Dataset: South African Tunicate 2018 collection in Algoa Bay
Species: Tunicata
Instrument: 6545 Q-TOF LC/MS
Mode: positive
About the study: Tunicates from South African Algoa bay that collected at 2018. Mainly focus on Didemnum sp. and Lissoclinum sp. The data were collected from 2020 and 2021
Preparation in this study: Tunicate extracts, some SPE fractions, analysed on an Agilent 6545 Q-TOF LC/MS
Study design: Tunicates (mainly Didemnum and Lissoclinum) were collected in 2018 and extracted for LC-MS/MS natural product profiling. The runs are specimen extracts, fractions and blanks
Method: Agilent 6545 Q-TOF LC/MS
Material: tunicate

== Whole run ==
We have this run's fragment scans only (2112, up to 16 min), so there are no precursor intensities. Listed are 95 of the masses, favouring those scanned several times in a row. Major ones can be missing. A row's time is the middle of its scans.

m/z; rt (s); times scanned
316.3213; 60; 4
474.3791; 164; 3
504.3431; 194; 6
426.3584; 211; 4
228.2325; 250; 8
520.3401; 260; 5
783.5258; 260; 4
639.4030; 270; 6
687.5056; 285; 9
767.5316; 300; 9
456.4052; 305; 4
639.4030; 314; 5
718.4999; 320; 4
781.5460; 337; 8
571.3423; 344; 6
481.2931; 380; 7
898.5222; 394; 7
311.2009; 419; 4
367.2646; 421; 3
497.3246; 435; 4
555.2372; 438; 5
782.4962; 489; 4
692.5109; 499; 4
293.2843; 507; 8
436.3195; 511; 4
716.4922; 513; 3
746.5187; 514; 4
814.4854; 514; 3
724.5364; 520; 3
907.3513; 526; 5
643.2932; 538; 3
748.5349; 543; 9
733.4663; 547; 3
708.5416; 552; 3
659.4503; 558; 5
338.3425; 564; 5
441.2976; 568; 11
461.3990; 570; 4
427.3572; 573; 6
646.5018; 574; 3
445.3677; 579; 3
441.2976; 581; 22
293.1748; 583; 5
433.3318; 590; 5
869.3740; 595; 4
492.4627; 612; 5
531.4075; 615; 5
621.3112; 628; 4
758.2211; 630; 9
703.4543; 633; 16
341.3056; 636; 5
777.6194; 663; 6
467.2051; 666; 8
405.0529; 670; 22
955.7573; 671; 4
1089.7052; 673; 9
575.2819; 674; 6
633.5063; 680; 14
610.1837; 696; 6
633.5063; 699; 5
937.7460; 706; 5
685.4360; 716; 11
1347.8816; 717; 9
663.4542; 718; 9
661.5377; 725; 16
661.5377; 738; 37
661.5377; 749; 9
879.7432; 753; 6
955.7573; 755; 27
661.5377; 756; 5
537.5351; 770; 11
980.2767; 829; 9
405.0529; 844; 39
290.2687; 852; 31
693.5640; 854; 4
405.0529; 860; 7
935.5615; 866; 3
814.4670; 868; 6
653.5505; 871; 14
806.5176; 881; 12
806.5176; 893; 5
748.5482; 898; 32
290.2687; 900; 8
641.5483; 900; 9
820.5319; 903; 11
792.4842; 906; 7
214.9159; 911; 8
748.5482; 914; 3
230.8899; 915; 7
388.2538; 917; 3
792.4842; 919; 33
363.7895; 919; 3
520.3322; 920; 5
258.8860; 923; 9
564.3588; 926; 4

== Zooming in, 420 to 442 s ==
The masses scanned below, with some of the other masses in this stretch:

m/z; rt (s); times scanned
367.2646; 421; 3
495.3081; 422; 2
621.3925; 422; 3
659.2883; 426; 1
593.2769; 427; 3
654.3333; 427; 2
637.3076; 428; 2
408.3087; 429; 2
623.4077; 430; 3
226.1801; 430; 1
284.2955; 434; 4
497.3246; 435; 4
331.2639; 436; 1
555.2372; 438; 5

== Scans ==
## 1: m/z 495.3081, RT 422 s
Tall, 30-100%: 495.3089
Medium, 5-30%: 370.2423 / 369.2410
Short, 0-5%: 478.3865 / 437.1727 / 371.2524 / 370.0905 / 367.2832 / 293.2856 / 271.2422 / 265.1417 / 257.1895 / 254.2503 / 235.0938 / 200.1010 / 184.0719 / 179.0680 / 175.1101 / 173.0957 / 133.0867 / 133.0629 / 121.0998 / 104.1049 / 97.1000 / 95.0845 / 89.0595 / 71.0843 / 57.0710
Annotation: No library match. No formula scored well. Fragments with one fitting formula: 133.0867 C6H13O3+, 95.0845 C7H11+, 89.0595 C4H9O2+. Possible markers: 133.0867 (polyethylene glycol unit), 89.0595 (polyethylene glycol unit).

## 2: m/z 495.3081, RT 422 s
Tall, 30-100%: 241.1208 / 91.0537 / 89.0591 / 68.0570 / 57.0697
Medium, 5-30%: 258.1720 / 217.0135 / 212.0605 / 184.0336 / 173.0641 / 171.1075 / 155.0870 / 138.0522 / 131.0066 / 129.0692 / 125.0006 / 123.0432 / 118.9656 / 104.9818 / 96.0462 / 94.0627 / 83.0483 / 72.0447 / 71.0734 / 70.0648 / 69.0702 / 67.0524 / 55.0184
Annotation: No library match. No formula scored well. Fragments with one fitting formula: 129.0692 C10H9+, 91.0537 C7H7+, 89.0591 C4H9O2+, 72.0447 C3H6NO+, 70.0648 C4H8N+, 69.0702 C5H9+, 57.0697 C4H9+, 55.0184 C3H3O+. Possible markers: 91.0537 (benzyl or tropylium), 89.0591 (polyethylene glycol unit).

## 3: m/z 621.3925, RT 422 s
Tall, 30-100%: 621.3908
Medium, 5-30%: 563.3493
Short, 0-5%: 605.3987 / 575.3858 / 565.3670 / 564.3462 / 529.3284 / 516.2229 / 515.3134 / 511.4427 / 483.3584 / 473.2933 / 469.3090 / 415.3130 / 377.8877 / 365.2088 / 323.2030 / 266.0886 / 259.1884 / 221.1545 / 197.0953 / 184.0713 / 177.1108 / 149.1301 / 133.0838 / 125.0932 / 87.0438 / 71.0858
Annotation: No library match. No formula scored well. Mass differences fit CH2O2 to 575.3858. Fragments with one fitting formula: 87.0438 C4H7O2+, 71.0858 C5H11+.

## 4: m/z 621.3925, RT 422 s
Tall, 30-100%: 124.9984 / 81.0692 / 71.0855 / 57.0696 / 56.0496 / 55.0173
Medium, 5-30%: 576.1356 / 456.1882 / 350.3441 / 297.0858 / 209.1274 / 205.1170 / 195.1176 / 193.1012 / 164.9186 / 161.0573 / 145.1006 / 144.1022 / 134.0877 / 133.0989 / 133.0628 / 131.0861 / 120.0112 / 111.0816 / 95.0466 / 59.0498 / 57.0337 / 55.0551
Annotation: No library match. No formula scored well. Fragments with one fitting formula: 145.1006 C11H13+, 144.1022 C7H14NO2+, 131.0861 C10H11+, 81.0692 C6H9+, 71.0855 C5H11+, 59.0498 C3H7O+, 57.0696 C4H9+, 57.0337 C3H5O+, 56.0496 C3H6N+, 55.0551 C4H7+, 55.0173 C3H3O+.

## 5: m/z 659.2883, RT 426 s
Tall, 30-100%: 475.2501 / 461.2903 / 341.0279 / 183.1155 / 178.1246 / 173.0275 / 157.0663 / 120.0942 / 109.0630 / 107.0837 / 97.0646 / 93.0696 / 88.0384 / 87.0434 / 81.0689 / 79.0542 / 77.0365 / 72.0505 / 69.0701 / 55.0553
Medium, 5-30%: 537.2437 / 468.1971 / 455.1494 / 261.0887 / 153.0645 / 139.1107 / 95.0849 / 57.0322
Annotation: Best ion formula, uncertain: C33H50NaO8P2+. This ion alone may not settle the call.
Assigned peaks:
- 69.0701: C5H9+
- 79.0542: C6H7+
- 81.0689: C6H9+
- 87.0434: C4H7O2+
- 93.0696: C7H9+
- 95.0849: C7H11+
- 97.0646: C6H9O+
- 109.0630: C5H10NaO+
- 120.0942: C9H12+•
- 139.1107: C9H15O+
- 455.1494: C23H30NaO4P2+
- 468.1971: C25H35NaO3P2+•

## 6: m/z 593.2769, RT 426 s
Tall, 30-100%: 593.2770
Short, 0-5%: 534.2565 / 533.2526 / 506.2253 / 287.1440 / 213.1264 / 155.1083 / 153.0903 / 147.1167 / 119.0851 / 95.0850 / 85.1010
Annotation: Best ion formula, uncertain: C35H37N4O5+. This scan alone may not settle the call.
Assigned peaks:
- 85.1010: C6H13+
- 95.0850: C7H11+
- 119.0851: C9H11+
- 147.1167: C11H15+
- 153.0903: C9H13O2+
- 213.1264: C15H17O+
- 287.1440: C21H19O+
- 533.2526: C33H33N4O3+ loss of C2H4O2
- 593.2770: precursor

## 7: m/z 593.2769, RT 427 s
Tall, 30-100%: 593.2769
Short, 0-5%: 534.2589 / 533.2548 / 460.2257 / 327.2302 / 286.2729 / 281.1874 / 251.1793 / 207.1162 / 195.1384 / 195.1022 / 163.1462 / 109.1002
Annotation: Likely formula C35H36N4O5 ([M+H]+, ion C35H37N4O5+). Likely class: Tetrapyrroles and derivatives. This scan alone may not settle the call.
Assigned peaks:
- 109.1002: C8H13+
- 195.1022: C11H15O3+
- 195.1384: C12H19O2+
- 207.1162: C16H15+
- 251.1793: C19H23+
- 281.1874: C18H23N3+•
- 460.2257: C32H30NO2+
- 533.2548: C33H33N4O3+ loss of C2H4O2
- 593.2769: precursor

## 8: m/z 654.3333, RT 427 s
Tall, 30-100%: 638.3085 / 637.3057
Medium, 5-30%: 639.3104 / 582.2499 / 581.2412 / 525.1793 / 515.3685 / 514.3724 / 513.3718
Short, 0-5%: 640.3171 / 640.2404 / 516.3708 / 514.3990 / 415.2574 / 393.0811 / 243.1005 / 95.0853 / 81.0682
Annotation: Best ion formula, uncertain: C33H54NO8P2+. This scan alone may not settle the call.
Assigned peaks:
- 525.1793: C25H35O8P2+
- 581.2412: C29H43O8P2+ loss of C4H11N
- 637.3057: C33H51O8P2+ loss of NH3
Ranked candidates for C33H50O8P2 [M+NH4]+:
- CC(C)(C)c1ccc(OP2(=O)OCC3(CO2)COP(=O)(Oc2ccc(C(C)(C)C)cc2C(C)(C)C)OC3)c(C(C)(C)C)c1: 0.26
- none of these: 0.74

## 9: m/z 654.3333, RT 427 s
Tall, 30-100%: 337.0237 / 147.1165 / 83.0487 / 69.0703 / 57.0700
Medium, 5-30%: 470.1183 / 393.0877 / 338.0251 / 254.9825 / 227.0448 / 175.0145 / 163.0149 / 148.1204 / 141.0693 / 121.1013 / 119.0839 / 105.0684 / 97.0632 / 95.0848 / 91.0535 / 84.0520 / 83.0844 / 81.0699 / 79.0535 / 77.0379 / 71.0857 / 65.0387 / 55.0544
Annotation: Likely formula C33H50O8P2 ([M+NH4]+, ion C33H54NO8P2+).
Assigned peaks:
- 55.0544: C4H7+
- 57.0700: C4H9+
- 65.0387: C5H5+
- 69.0703: C5H9+
- 71.0857: C5H11+
- 77.0379: C6H5+
- 79.0535: C6H7+
- 81.0699: C6H9+
- 83.0487: C5H7O+
- 91.0535: C7H7+
- 95.0848: C7H11+
- 121.1013: C9H13+
- 141.0693: C11H9+
- 147.1165: C11H15+
- 163.0149: C5H8O4P+
- 175.0145: C6H8O4P+
- 254.9825: C6H9O7P2+
- 337.0237: C11H15O8P2+
- 393.0877: C15H23O8P2+
Ranked candidates for C33H50O8P2 [M+NH4]+:
- CC(C)(C)c1ccc(OP2(=O)OCC3(CO2)COP(=O)(Oc2ccc(C(C)(C)C)cc2C(C)(C)C)OC3)c(C(C)(C)C)c1: 0.41
- none of these: 0.59

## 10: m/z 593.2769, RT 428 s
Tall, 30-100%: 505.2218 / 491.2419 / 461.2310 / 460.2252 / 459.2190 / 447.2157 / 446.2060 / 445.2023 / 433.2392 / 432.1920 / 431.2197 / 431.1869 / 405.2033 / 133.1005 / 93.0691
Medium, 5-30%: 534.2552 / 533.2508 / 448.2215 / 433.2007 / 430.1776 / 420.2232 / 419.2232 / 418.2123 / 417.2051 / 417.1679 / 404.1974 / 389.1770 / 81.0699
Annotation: Likely formula C35H36N4O5 ([M+H]+, ion C35H37N4O5+).
Assigned peaks:
- 81.0699: C6H9+
- 93.0691: C7H9+
- 133.1005: C10H13+
- 389.1770: C26H21N4+
- 404.1974: C24H26N3O3+
- 405.2033: C24H27N3O3+•
- 418.2123: C25H28N3O3+
- 432.1920: C25H26N3O4+
- 446.2060: C26H28N3O4+
- 491.2419: C31H31N4O2+
- 505.2218: C31H29N4O3+ loss of C4H8O2

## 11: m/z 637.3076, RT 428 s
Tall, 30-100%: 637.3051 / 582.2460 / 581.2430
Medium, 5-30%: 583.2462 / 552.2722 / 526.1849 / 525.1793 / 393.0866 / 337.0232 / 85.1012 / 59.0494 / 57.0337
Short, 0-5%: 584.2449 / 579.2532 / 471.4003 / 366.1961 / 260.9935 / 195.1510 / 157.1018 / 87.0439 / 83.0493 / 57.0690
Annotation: Comes out with scan 9, and together they fit one molecule, C33H50O8P2, as [M+NH4]+ there and [M+H]+ here. The ion is then C33H51O8P2+.
Assigned peaks:
- 57.0337: C3H5O+
- 57.0690: C4H9+
- 59.0494: C3H7O+
- 83.0493: C5H7O+
- 85.1012: C6H13+
- 337.0232: C11H15O8P2+
- 393.0866: C15H23O8P2+
- 525.1793: C25H35O8P2+
- 581.2430: C29H43O8P2+ loss of C4H8
- 637.3051: precursor
Ranked candidates for C33H50O8P2 [M+H]+:
- CC(C)(C)c1ccc(OP2(=O)OCC3(CO2)COP(=O)(Oc2ccc(C(C)(C)C)cc2C(C)(C)C)OC3)c(C(C)(C)C)c1: 0.30
- none of these: 0.70

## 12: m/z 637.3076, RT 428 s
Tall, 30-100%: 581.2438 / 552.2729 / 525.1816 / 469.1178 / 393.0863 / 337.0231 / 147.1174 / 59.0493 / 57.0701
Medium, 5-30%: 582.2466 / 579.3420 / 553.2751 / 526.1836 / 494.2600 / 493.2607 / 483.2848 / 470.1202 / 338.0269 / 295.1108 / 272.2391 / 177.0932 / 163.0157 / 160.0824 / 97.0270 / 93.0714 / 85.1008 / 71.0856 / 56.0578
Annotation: Comes out with scan 9, and together they fit one molecule, C33H50O8P2, as [M+NH4]+ there and [M+H]+ here. So this ion is probably C33H51O8P2+.
Assigned peaks:
- 57.0701: C4H9+
- 59.0493: C3H7O+
- 71.0856: C5H11+
- 85.1008: C6H13+
- 147.1174: C11H15+
- 163.0157: C5H8O4P+
- 337.0231: C11H15O8P2+
- 393.0863: C15H23O8P2+
- 469.1178: C21H27O8P2+
- 494.2600: C30H39O4P+•
- 525.1816: C25H35O8P2+
- 581.2438: C29H43O8P2+ loss of C4H8
Ranked candidates for C33H50O8P2 [M+H]+:
- CC(C)(C)c1ccc(OP2(=O)OCC3(CO2)COP(=O)(Oc2ccc(C(C)(C)C)cc2C(C)(C)C)OC3)c(C(C)(C)C)c1: 0.30
- none of these: 0.70

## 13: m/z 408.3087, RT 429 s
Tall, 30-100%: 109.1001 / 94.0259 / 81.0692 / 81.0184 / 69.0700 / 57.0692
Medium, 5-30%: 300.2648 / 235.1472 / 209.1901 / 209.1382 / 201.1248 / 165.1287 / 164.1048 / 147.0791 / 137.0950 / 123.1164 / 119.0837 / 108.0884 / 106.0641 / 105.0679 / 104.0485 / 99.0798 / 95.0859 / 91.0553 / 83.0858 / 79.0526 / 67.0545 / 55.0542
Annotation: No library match. Formula candidates: C24H42NO4+, score 0.19. Fragments with one fitting formula: 123.1164 C9H15+, 104.0485 C7H6N+, 95.0859 C7H11+, 83.0858 C6H11+, 81.0692 C6H9+, 69.0700 C5H9+, 67.0545 C5H7+, 57.0692 C4H9+, 55.0542 C4H7+.

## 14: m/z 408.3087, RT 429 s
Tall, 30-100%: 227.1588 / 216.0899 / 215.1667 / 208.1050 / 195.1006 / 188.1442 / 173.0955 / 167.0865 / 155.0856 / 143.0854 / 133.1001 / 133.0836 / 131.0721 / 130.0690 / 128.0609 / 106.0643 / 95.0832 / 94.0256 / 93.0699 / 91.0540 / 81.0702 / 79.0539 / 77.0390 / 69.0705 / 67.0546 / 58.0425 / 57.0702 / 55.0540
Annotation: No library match. Formula candidates: C24H42NO4+, score 0.18. Fragments with one fitting formula: 155.0856 C12H11+, 143.0854 C11H11+, 106.0643 C7H8N+, 93.0699 C7H9+, 91.0540 C7H7+, 81.0702 C6H9+, 79.0539 C6H7+, 77.0390 C6H5+, 69.0705 C5H9+, 67.0546 C5H7+, 57.0702 C4H9+, 55.0540 C4H7+. Possible markers: 91.0540 (benzyl or tropylium).

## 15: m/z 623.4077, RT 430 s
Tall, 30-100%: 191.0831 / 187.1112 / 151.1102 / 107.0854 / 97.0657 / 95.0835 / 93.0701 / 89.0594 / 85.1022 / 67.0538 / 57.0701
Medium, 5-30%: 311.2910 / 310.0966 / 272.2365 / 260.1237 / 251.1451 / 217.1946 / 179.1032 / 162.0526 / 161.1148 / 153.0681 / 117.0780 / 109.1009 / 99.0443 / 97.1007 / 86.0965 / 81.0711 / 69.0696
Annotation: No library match. No formula scored well. Fragments with one fitting formula: 109.1009 C8H13+, 107.0854 C8H11+, 99.0443 C5H7O2+, 97.1007 C7H13+, 93.0701 C7H9+, 89.0594 C4H9O2+, 86.0965 C5H12N+, 69.0696 C5H9+, 67.0538 C5H7+, 57.0701 C4H9+. Possible markers: 89.0594 (polyethylene glycol unit), 86.0965 (leucine or isoleucine immonium).

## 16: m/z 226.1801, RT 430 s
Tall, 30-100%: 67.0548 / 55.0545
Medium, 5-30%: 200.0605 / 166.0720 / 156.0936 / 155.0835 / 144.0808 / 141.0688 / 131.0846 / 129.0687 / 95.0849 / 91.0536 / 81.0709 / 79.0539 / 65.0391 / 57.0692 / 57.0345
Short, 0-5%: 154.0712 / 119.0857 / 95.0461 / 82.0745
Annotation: Ion formula C13H24NO2+; adduct and structure open.
Assigned peaks:
- 55.0545: C4H7+
- 57.0345: C3H5O+
- 57.0692: C4H9+
- 65.0391: C5H5+
- 67.0548: C5H7+
- 79.0539: C6H7+
- 91.0536: C7H7+
- 95.0849: C7H11+
- 131.0846: C10H11+

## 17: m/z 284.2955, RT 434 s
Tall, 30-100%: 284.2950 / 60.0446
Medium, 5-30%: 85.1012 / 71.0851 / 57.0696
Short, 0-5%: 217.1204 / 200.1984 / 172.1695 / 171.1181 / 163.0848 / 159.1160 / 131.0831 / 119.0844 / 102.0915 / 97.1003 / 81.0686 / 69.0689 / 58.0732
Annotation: Likely formula C18H37NO ([M+H]+, ion C18H38NO+).
Assigned peaks:
- 57.0696: C4H9+
- 60.0446: C2H6NO+
- 69.0689: C5H9+
- 71.0851: C5H11+
- 85.1012: C6H13+
- 102.0915: C5H12NO+
- 284.2950: precursor
Ranked candidates for C18H37NO [M+H]+:
- N-hexadecylacetamide, CCCCCCCCCCCCCCCCNC(C)=O: 0.40
- none of these: 0.60

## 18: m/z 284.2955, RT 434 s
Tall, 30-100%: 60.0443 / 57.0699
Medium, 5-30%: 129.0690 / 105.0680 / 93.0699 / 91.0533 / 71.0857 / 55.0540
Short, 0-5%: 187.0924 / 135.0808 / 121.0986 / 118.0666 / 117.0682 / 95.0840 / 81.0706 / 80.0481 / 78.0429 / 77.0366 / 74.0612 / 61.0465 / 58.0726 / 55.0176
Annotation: Likely formula C18H37NO ([M+H]+, ion C18H38NO+).
Assigned peaks:
- 55.0540: C4H7+
- 57.0699: C4H9+
- 60.0443: C2H6NO+
- 71.0857: C5H11+
- 81.0706: C6H9+
- 93.0699: C7H9+

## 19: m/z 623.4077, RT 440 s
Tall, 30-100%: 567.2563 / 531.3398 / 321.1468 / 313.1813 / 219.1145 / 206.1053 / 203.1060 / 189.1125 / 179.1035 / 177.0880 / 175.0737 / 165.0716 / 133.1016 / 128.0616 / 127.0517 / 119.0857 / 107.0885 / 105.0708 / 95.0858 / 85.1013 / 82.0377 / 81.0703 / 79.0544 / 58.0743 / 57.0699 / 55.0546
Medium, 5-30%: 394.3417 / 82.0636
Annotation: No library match. No formula scored well. Fragments with one fitting formula: 133.1016 C10H13+, 119.0857 C9H11+, 95.0858 C7H11+, 85.1013 C6H13+, 81.0703 C6H9+, 79.0544 C6H7+, 57.0699 C4H9+, 55.0546 C4H7+.

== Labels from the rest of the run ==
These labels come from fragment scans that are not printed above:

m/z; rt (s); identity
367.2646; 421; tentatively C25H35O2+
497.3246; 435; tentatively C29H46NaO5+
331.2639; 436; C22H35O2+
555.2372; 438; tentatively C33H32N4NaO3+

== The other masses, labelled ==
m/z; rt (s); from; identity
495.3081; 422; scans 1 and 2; unlabelled
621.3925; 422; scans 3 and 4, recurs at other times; unlabelled (perhaps background, or a peak's tail)
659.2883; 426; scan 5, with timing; probably [M+Na]+ of the molecule that gives 637.3076 (C33H50O8P2)
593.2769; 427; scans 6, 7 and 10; probably C35H36N4O5 [M+H]+
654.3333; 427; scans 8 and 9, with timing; probably [M+NH4]+ of the molecule that gives 637.3076 (C33H50O8P2)
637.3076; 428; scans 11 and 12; probably C33H50O8P2 [M+H]+
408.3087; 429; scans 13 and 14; unlabelled
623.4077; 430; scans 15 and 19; unlabelled
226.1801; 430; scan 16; C13H24NO2+
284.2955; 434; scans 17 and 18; probably C18H37NO [M+H]+

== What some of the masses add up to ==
- At 428 s, 3 masses probably come from one molecule, C33H50O8P2: 637.3076 [M+H]+, 659.2883 [M+Na]+ and 654.3333 [M+NH4]+.